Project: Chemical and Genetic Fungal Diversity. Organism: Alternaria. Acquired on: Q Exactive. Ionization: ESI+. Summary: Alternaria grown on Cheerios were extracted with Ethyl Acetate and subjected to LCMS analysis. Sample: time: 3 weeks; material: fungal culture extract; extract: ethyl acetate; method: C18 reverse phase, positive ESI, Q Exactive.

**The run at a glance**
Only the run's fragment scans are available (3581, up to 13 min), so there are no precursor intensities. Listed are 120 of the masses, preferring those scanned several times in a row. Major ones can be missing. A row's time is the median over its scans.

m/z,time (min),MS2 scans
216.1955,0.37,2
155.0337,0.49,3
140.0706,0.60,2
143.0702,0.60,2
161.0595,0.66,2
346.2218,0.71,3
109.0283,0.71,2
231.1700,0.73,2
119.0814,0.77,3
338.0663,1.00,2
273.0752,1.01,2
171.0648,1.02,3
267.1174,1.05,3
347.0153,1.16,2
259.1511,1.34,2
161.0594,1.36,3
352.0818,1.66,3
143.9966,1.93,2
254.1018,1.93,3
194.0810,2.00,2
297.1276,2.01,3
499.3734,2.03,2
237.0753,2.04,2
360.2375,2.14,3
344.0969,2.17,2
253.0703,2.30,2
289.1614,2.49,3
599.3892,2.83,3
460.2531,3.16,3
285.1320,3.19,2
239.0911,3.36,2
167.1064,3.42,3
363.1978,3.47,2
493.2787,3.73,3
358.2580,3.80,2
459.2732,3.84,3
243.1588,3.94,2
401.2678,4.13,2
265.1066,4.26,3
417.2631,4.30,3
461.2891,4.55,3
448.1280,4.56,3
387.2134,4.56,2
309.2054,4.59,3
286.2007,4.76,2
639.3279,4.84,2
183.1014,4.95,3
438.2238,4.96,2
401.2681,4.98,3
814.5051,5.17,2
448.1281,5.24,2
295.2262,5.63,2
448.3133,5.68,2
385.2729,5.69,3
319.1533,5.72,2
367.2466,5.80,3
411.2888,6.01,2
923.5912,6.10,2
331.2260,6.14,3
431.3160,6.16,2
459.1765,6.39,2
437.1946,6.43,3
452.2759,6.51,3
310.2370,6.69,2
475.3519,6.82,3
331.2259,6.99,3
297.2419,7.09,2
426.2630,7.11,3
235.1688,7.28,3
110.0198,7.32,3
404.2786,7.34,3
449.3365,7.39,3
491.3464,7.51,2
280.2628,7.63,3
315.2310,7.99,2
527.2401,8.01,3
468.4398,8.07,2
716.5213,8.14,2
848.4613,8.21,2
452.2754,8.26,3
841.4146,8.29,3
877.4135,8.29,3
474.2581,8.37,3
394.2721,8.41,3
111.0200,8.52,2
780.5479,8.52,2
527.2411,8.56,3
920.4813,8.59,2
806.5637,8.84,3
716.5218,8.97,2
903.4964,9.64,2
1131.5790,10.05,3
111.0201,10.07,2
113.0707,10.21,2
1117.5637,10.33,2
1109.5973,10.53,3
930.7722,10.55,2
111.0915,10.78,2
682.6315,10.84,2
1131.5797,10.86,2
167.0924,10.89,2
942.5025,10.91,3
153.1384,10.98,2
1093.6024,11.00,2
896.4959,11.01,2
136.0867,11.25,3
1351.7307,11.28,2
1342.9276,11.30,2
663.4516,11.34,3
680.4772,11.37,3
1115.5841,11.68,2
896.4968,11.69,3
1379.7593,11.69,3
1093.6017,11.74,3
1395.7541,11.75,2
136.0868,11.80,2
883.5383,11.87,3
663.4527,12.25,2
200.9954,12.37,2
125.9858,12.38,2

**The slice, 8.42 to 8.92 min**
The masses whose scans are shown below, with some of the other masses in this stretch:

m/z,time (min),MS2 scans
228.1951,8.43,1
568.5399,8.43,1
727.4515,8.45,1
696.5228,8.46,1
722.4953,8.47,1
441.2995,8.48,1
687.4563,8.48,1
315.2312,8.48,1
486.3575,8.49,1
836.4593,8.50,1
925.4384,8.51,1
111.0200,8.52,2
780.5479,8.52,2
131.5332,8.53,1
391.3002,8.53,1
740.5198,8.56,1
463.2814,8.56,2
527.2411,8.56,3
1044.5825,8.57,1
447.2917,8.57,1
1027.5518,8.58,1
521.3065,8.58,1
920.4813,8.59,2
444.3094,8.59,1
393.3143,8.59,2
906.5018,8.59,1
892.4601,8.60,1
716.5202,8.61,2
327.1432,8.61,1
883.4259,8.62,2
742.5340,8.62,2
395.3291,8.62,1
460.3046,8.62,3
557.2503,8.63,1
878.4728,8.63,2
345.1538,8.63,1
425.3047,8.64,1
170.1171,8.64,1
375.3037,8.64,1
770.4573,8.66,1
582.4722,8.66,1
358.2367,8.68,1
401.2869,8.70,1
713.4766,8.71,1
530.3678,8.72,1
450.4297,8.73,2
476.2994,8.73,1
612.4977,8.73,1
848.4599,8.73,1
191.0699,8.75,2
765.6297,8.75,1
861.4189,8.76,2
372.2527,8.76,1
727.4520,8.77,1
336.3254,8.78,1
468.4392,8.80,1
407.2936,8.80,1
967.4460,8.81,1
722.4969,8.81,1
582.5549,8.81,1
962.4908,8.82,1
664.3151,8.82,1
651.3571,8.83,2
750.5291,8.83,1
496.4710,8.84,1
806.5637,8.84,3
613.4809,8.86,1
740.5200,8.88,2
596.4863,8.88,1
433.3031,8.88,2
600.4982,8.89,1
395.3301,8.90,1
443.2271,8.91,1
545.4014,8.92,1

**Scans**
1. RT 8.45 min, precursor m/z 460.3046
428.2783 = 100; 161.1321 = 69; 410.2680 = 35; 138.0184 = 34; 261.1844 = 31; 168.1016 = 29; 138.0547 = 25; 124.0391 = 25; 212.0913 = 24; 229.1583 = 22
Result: Likely formula C27H41NO5 ([M+H]+, ion C27H42NO5+).
Annotated peaks: 124.0391 = C6H6NO2+; 138.0184 = C6H4NO3+; 138.0547 = C7H8NO2+; 161.1321 = C12H17+; 168.1016 = C9H14NO2+; 212.0913 = C10H14NO4+; 229.1583 = C16H21O+; 261.1844 = C17H25O2+; 410.2680 = C26H36NO3+; 428.2783 = C26H38NO4+

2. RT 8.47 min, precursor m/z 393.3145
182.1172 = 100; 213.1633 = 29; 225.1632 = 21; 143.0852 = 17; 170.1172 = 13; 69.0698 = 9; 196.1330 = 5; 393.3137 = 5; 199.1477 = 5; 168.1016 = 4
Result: Ion formula C28H41O+; adduct and structure open. This scan alone may not settle the call. Much of the strong signal is not assigned to this ion.

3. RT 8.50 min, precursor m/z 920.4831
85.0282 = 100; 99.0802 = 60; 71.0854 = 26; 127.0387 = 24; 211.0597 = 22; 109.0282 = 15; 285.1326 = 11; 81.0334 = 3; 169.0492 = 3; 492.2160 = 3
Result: Likely formula C44H70O19 ([M+NH4]+, ion C44H74NO19+).
Annotated peaks: 71.0854 = C5H11+; 85.0282 = C4H5O2+; 99.0802 = C6H11O+; 109.0282 = C6H5O2+; 127.0387 = C6H7O3+; 211.0597 = C10H11O5+; 285.1326 = C14H21O6+

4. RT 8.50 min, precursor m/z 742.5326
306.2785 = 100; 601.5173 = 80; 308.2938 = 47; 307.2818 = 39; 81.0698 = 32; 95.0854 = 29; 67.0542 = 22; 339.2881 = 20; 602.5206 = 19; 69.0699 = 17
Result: Tentatively LNAPE 18:1/N-18:2, CCCCCC=CCC=CCCCCCCCC(=O)NCCOP(=O)(O)OCC(O)COC(=O)CCCCCCCC=CCCCCCCCC or a related isomer (C41H76NO8P, [M+H]+). Class: Glycerophospholipids.
Annotated peaks: 67.0542 = C5H7+; 69.0699 = C5H9+; 81.0698 = C6H9+; 95.0854 = C7H11+; 306.2785 = C20H36NO+; 308.2938 = C20H38NO+; 339.2881 = C21H39O3+; 601.5173 = C39H69O4+

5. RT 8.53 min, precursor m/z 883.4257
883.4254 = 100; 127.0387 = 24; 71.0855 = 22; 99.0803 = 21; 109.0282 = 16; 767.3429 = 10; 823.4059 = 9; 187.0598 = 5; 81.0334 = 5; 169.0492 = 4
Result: Likely formula C42H68O18 ([M+Na]+, ion C42H68NaO18+).
Annotated peaks: 71.0855 = C5H11+; 81.0334 = C5H5O+; 99.0803 = C6H11O+; 109.0282 = C6H5O2+; 127.0387 = C6H7O3+; 169.0492 = C8H9O4+; 187.0598 = C8H11O5+; 767.3429 = C36H56NaO16+; 823.4059 = C40H64NaO16+; 883.4254 = precursor

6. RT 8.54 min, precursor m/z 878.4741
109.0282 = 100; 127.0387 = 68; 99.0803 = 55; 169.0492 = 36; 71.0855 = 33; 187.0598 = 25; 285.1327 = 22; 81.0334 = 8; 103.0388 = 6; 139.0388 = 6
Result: Comes out with scan 5, and together they fit one molecule, C42H68O18, as [M+Na]+ there and [M+NH4]+ here. The ion is then C42H72NO18+.
Annotated peaks: 71.0855 = C5H11+; 81.0334 = C5H5O+; 99.0803 = C6H11O+; 103.0388 = C4H7O3+; 109.0282 = C6H5O2+; 127.0387 = C6H7O3+; 139.0388 = C7H7O3+; 169.0492 = C8H9O4+; 187.0598 = C8H11O5+; 285.1327 = C14H21O6+

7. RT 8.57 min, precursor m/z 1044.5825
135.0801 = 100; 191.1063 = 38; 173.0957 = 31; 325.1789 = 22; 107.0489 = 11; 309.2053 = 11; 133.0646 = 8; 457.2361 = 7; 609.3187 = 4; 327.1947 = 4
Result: Likely formula C63H78O12 ([M+NH4]+, ion C63H82NO12+).
Annotated peaks: 107.0489 = C7H7O+; 133.0646 = C9H9O+; 135.0801 = C9H11O+; 173.0957 = C12H13O+; 191.1063 = C12H15O2+; 309.2053 = C18H29O4+; 325.1789 = C21H25O3+; 327.1947 = C21H27O3+; 457.2361 = C30H33O4+; 609.3187 = C39H45O6+

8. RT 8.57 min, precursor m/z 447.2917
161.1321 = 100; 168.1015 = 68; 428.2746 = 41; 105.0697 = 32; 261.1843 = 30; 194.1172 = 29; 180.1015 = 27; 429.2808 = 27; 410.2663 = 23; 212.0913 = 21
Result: Ion formula probably C26H40NO5+. The selected precursor is its M+1 isotope peak.

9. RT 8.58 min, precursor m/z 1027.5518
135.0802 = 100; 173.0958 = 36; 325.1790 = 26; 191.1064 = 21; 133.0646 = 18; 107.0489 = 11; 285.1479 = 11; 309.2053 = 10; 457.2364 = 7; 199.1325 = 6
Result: Ion formula probably C63H79O12+.
Annotated peaks: 107.0489 = C7H7O+; 133.0646 = C9H9O+; 135.0802 = C9H11O+; 173.0958 = C12H13O+; 191.1064 = C12H15O2+; 199.1325 = C11H19O3+; 285.1479 = C18H21O3+; 309.2053 = C18H29O4+; 325.1790 = C21H25O3+; 457.2364 = C30H33O4+

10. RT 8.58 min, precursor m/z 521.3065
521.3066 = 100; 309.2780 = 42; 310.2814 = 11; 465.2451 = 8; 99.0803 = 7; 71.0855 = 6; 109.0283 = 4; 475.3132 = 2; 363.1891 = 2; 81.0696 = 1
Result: Ion formula probably C27H46NaO8+. This ion alone may not settle the call.
Annotated peaks: 71.0855 = C5H11+; 99.0803 = C6H11O+; 109.0283 = C6H5O2+; 309.2780 = C20H37O2+; 465.2451 = C23H38NaO8+; 521.3066 = precursor

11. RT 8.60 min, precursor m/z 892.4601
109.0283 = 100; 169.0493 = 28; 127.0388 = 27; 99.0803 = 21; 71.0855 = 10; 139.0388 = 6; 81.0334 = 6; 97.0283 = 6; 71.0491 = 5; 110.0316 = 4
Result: Small ions: 169.0493 C8H9O4+, 139.0388 C7H7O3+, 127.0388 C6H7O3+, 109.0283 C6H5O2+, 99.0803 C6H11O+, 97.0283 C5H5O2+, 81.0334 C5H5O+, 71.0855 C5H11+. Formula: undetermined. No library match.

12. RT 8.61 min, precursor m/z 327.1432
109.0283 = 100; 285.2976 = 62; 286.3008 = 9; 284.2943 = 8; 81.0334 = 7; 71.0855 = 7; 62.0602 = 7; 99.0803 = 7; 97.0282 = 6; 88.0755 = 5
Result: Ion formula probably C16H23O7+. This scan alone may not settle the call.
Annotated peaks: 71.0855 = C5H11+; 81.0334 = C5H5O+; 97.0282 = C5H5O2+; 99.0803 = C6H11O+; 109.0283 = C6H5O2+

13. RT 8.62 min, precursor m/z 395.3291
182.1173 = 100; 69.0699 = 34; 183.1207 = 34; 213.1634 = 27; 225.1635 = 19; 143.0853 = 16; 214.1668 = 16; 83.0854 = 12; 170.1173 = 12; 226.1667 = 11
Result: Ion formula C28H43O+; adduct and structure open.

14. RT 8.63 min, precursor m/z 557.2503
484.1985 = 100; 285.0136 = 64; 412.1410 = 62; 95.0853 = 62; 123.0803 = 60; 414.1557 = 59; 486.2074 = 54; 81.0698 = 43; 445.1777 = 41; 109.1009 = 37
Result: Small ions: 123.0803 C8H11O+, 109.1009 C8H13+, 95.0853 C7H11+, 81.0698 C6H9+. Formula: undetermined. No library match.

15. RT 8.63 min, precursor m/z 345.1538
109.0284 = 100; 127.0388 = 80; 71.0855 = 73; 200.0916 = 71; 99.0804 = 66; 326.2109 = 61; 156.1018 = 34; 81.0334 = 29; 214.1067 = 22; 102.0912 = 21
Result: Ion formula probably C16H25O8+. This ion alone may not settle the call.
Annotated peaks: 71.0855 = C5H11+; 81.0334 = C5H5O+; 99.0804 = C6H11O+; 109.0284 = C6H5O2+; 127.0388 = C6H7O3+

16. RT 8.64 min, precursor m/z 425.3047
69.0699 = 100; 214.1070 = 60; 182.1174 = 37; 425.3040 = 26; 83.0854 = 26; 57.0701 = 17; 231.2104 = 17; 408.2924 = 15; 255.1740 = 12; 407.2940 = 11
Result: Ion formula probably C28H41O3+.
Annotated peaks: 57.0701 = C4H9+; 69.0699 = C5H9+; 83.0854 = C6H11+; 231.2104 = C17H27+; 255.1740 = C18H23O+; 407.2940 = C28H39O2+; 425.3040 = precursor

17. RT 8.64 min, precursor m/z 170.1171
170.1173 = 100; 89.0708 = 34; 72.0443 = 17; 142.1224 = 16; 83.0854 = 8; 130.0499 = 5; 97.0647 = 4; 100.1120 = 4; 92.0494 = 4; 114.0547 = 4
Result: Likely formula C9H15NO2 ([M+H]+, ion C9H16NO2+).
Annotated peaks: 72.0443 = C3H6NO+; 83.0854 = C6H11+; 92.0494 = C6H6N+; 97.0647 = C6H9O+; 100.1120 = C6H14N+; 114.0547 = C5H8NO2+; 142.1224 = C8H16NO+; 170.1173 = precursor

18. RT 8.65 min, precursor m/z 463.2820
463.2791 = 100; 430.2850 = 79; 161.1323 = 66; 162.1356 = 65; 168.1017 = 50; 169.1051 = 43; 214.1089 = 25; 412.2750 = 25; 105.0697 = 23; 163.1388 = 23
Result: Ion formula probably C28H40NaO4+. This scan alone may not settle the call.

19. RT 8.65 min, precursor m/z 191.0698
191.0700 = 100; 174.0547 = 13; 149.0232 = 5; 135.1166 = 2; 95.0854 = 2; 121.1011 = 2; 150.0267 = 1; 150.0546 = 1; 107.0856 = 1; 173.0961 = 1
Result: Reads as calcium adduct ion (CaC5H15N2O3+). This scan alone may not settle the call.

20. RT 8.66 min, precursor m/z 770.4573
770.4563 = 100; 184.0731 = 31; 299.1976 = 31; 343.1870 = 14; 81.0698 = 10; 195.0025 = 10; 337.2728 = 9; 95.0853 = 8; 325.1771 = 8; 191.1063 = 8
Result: Small ions: 95.0853 C7H11+, 81.0698 C6H9+. Formula: undetermined. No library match.

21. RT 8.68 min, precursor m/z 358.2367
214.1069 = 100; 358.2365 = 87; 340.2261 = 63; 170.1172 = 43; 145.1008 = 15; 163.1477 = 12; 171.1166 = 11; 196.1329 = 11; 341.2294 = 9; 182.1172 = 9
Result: Mass differences fit H2O to 340.2261. Small ions: 171.1166 C13H15+, 170.1172 C9H16NO2+, 163.1477 C12H19+, 145.1008 C11H13+. Formula: undetermined. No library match.

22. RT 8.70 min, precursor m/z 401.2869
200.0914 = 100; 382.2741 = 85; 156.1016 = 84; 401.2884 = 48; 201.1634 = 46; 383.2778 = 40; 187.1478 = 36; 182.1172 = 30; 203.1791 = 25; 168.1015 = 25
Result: Small ions: 156.1016 C8H14NO2+. Formula: undetermined. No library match.

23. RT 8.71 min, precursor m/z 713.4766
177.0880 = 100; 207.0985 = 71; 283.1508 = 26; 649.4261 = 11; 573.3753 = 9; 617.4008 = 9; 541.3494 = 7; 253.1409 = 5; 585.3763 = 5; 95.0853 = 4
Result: Formula: undetermined. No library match.

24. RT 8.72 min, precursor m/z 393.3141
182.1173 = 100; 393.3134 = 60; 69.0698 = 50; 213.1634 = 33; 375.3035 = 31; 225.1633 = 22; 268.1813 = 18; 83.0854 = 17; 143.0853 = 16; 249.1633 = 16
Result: Ion formula C28H41O+; adduct and structure open. Class: Steroids and steroid derivatives.
Annotated peaks: 69.0698 = C5H9+; 83.0854 = C6H11+; 143.0853 = C11H11+; 213.1634 = C16H21+; 225.1633 = C17H21+; 249.1633 = C19H21+; 268.1813 = C19H24O+•; 375.3035 = C28H39+; 393.3134 = precursor

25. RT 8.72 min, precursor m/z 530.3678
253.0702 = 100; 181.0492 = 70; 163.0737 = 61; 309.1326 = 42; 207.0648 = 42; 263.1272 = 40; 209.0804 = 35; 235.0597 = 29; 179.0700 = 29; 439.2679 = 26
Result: Likely formula C28H48O8 ([M+NH4]+, ion C28H52NO8+).
Annotated peaks: 179.0700 = C10H11O3+; 181.0492 = C9H9O4+; 207.0648 = C11H11O4+; 209.0804 = C11H13O4+; 235.0597 = C12H11O5+; 253.0702 = C12H13O6+; 263.1272 = C15H19O4+

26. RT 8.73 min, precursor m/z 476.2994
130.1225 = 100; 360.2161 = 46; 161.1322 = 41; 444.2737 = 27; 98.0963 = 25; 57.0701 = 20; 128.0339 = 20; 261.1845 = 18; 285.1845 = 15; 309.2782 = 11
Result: Ion formula C27H42NO6+; adduct and structure open.
Annotated peaks: 57.0701 = C4H9+; 98.0963 = C6H12N+; 128.0339 = C5H6NO3+; 130.1225 = C7H16NO+; 161.1322 = C12H17+; 261.1845 = C17H25O2+; 285.1845 = C19H25O2+; 309.2782 = C20H37O2+; 360.2161 = C21H30NO4+; 444.2737 = C26H38NO5+

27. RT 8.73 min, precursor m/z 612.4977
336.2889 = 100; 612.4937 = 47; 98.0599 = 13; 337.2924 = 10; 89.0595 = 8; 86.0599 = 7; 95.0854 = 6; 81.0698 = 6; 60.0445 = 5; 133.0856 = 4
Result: Candidate ion formulas, none certain: C39H66NO4+ 0.88. If C39H66NO4+: fragments: 336.2889 C21H38NO2+, 95.0854 C7H11+, 81.0698 C6H9+. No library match.

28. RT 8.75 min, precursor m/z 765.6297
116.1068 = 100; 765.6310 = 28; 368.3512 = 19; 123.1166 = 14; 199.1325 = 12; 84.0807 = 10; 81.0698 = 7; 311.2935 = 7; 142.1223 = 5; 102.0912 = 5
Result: Small ions: 142.1223 C8H16NO+, 123.1166 C9H15+, 116.1068 C6H14NO+, 84.0807 C5H10N+, 81.0698 C6H9+. Formula: undetermined. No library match.

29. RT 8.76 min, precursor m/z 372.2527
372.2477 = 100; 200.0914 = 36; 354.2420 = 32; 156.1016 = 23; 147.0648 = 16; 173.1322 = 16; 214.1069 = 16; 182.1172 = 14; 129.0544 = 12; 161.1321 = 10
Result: Mass differences fit H2O to 354.2420. Small ions: 173.1322 C13H17+, 161.1321 C12H17+, 156.1016 C8H14NO2+, 147.0648 C6H11O4+, 129.0544 C6H9O3+. Formula: undetermined. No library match.

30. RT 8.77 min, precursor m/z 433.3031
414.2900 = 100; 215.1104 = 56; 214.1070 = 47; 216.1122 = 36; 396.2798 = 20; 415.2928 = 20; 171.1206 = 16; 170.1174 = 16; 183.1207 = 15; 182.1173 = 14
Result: Small ions: 170.1174 C9H16NO2+. Formula: undetermined. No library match.

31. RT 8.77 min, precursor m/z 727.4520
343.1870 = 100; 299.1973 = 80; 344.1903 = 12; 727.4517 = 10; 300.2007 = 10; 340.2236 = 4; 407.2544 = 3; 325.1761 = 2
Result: Candidate ion formulas, none certain: C39H68O10P+ 0.29. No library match.

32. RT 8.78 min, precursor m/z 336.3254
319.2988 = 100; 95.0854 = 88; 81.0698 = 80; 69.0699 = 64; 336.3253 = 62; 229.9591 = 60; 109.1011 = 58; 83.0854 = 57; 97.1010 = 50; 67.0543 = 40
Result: A weak lead: FA 22:2 amide, C22H41NO, [M+H]+.
Annotated peaks: 67.0543 = C5H7+; 69.0699 = C5H9+; 81.0698 = C6H9+; 83.0854 = C6H11+; 95.0854 = C7H11+; 97.1010 = C7H13+; 109.1011 = C8H13+; 319.2988 = C22H39O+; 336.3253 = precursor

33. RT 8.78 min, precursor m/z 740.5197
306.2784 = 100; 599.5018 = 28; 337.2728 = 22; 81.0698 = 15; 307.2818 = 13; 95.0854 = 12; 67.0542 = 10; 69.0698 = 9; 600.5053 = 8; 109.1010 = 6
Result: Likely formula C41H74NO8P ([M+H]+, ion C41H75NO8P+). Class: Glycerophospholipids.
Annotated peaks: 67.0542 = C5H7+; 69.0698 = C5H9+; 81.0698 = C6H9+; 95.0854 = C7H11+; 109.1010 = C8H13+; 306.2784 = C20H36NO+; 337.2728 = C21H37O3+; 599.5018 = C39H67O4+

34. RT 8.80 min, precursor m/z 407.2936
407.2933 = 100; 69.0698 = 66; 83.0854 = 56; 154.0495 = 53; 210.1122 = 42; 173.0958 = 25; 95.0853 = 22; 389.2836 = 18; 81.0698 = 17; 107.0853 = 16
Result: Ion formula probably C28H39O2+. This scan alone may not settle the call.
Annotated peaks: 69.0698 = C5H9+; 81.0698 = C6H9+; 83.0854 = C6H11+; 95.0853 = C7H11+; 107.0853 = C8H11+; 173.0958 = C12H13O+; 389.2836 = C28H37O+; 407.2933 = precursor

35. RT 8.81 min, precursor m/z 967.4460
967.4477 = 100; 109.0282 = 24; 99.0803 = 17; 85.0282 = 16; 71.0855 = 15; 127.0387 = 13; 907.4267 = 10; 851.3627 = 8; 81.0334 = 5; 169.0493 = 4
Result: Ion formula probably C46H72NaO20+.
Annotated peaks: 71.0855 = C5H11+; 81.0334 = C5H5O+; 85.0282 = C4H5O2+; 99.0803 = C6H11O+; 109.0282 = C6H5O2+; 127.0387 = C6H7O3+; 169.0493 = C8H9O4+; 851.3627 = C40H60NaO18+; 907.4267 = C44H68NaO18+; 967.4477 = precursor

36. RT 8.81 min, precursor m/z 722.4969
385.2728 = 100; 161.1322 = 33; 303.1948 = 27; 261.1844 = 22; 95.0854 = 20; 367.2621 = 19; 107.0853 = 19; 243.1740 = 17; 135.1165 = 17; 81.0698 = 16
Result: Candidate ion formulas, none certain: C44H68NO7+ 0.62. If right, neutral C44H67NO7, [M+H]+. If C44H68NO7+: fragment formulas: 385.2728 C25H37O3+, 367.2621 C25H35O2+, 303.1948 C19H27O3+, 261.1844 C17H25O2+, 243.1740 C17H23O+, 161.1322 C12H17+, 135.1165 C10H15+, 107.0853 C8H11+, 95.0854 C7H11+, 81.0698 C6H9+. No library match.

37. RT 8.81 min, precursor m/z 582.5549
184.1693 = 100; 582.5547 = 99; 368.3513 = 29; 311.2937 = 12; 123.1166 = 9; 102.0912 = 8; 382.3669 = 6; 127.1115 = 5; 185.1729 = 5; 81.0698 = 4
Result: Ion formula probably C35H72N3O3+. This scan alone may not settle the call.
Annotated peaks: 102.0912 = C5H12NO+; 123.1166 = C9H15+; 127.1115 = C8H15O+; 184.1693 = C11H22NO+; 311.2937 = C20H39O2+; 368.3513 = C23H46NO2+; 382.3669 = C24H48NO2+; 582.5547 = precursor

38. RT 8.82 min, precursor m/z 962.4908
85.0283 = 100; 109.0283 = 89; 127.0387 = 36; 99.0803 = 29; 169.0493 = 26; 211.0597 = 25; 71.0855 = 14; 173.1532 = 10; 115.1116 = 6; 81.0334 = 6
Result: Ion formula probably C46H76NO20+.
Annotated peaks: 71.0855 = C5H11+; 81.0334 = C5H5O+; 85.0283 = C4H5O2+; 99.0803 = C6H11O+; 109.0283 = C6H5O2+; 115.1116 = C7H15O+; 127.0387 = C6H7O3+; 169.0493 = C8H9O4+; 173.1532 = C10H21O2+; 211.0597 = C10H11O5+

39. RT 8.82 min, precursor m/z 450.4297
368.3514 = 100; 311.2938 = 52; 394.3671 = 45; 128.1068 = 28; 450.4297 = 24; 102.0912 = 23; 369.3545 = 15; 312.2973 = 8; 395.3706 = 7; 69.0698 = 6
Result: Ion formula C29H56NO2+; adduct and structure open. This scan alone may not settle the call.
Annotated peaks: 69.0698 = C5H9+; 102.0912 = C5H12NO+; 128.1068 = C7H14NO+; 311.2938 = C20H39O2+; 368.3514 = C23H46NO2+; 394.3671 = C25H48NO2+; 450.4297 = precursor

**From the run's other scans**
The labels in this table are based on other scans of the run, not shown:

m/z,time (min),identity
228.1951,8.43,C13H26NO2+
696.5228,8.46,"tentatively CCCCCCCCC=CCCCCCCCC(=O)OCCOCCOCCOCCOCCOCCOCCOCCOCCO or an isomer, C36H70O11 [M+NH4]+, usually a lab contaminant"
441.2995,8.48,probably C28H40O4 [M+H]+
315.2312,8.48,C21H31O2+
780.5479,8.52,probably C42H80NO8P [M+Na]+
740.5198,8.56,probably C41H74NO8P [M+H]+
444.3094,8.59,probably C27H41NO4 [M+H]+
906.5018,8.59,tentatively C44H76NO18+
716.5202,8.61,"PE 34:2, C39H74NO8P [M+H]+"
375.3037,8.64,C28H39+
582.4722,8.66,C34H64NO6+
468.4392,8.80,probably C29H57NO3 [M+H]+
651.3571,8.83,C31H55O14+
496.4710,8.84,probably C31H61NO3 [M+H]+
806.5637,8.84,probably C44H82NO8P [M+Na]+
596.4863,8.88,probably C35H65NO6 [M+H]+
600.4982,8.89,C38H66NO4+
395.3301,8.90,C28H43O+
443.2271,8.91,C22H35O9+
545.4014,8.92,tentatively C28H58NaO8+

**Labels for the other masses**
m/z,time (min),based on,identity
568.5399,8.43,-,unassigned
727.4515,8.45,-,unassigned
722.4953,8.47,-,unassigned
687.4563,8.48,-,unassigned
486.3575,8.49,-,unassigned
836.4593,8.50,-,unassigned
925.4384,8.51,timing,probably [M+Na]+ of the molecule that gives 920.4813 (C44H70O19)
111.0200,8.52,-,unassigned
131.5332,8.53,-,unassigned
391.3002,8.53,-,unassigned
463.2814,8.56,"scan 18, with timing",probably [M+Na]+ of the molecule that gives 441.2995 (C28H40O4)
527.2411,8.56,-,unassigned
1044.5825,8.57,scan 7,probably C63H78O12 [M+NH4]+
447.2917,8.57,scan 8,perhaps an isotope peak of C26H40NO5+
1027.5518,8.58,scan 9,tentatively C63H79O12+
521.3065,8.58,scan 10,tentatively C27H46NaO8+
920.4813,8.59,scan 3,probably C44H70O19 [M+NH4]+
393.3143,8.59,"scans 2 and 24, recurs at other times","probably C28H41O+ (the spectrum may be mixed) (perhaps background, or a peak's tail)"
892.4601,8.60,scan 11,unassigned
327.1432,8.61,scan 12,tentatively C16H23O7+
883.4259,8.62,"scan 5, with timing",probably [M+Na]+ of the molecule that gives 878.4728 (C42H68O18)
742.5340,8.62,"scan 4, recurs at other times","tentatively LNAPE 18:1/N-18:2 or an isomer, C41H76NO8P [M+H]+ (perhaps background, or a peak's tail)"
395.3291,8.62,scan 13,probably C28H43O+
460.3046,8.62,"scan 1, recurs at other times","probably C27H41NO5 [M+H]+ (perhaps background, or a peak's tail)"
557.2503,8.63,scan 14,unassigned
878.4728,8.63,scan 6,probably C42H68O18 [M+NH4]+
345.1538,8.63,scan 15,tentatively C16H25O8+
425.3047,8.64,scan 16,tentatively C28H41O3+
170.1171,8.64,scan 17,probably C9H15NO2 [M+H]+
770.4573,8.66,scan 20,unassigned
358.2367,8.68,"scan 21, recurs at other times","unassigned (perhaps background, or a peak's tail)"
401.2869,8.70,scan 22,unassigned
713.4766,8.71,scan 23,unassigned
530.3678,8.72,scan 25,probably C28H48O8 [M+NH4]+
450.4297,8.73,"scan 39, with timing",probably [M+H-H2O]+ of the molecule that gives 468.4392 (C29H57NO3)
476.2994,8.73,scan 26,C27H42NO6+
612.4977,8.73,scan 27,unassigned
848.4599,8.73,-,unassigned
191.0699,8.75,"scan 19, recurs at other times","probably a calcium adduct ion (perhaps background, or a peak's tail)"
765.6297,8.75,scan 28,unassigned
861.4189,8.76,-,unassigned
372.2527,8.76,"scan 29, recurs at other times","unassigned (perhaps background, or a peak's tail)"
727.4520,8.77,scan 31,unassigned
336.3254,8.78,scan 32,"tentatively FA 22:2 amide, C22H41NO [M+H]+, usually a lab contaminant"
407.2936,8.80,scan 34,tentatively C28H39O2+
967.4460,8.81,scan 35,tentatively C46H72NaO20+
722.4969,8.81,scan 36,unassigned
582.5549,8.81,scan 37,tentatively C35H72N3O3+
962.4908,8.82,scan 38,tentatively C46H76NO20+
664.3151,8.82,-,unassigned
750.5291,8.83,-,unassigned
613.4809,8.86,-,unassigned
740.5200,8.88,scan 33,probably C41H74NO8P [M+H]+
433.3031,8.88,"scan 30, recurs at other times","unassigned (perhaps background, or a peak's tail)"

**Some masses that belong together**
- At 8.48 min, 2 masses probably come from one molecule, C28H40O4: 441.2995 [M+H]+ and 463.2814 [M+Na]+.
- At 8.59 min, 2 masses probably come from one molecule, C44H70O19: 920.4813 [M+NH4]+ and 925.4384 [M+Na]+.
- At 8.63 min, 2 masses probably come from one molecule, C42H68O18: 878.4728 [M+NH4]+ and 883.4259 [M+Na]+.
- At 8.80 min, 2 masses probably come from one molecule, C29H57NO3: 468.4392 [M+H]+ and 450.4297 [M+H-H2O]+.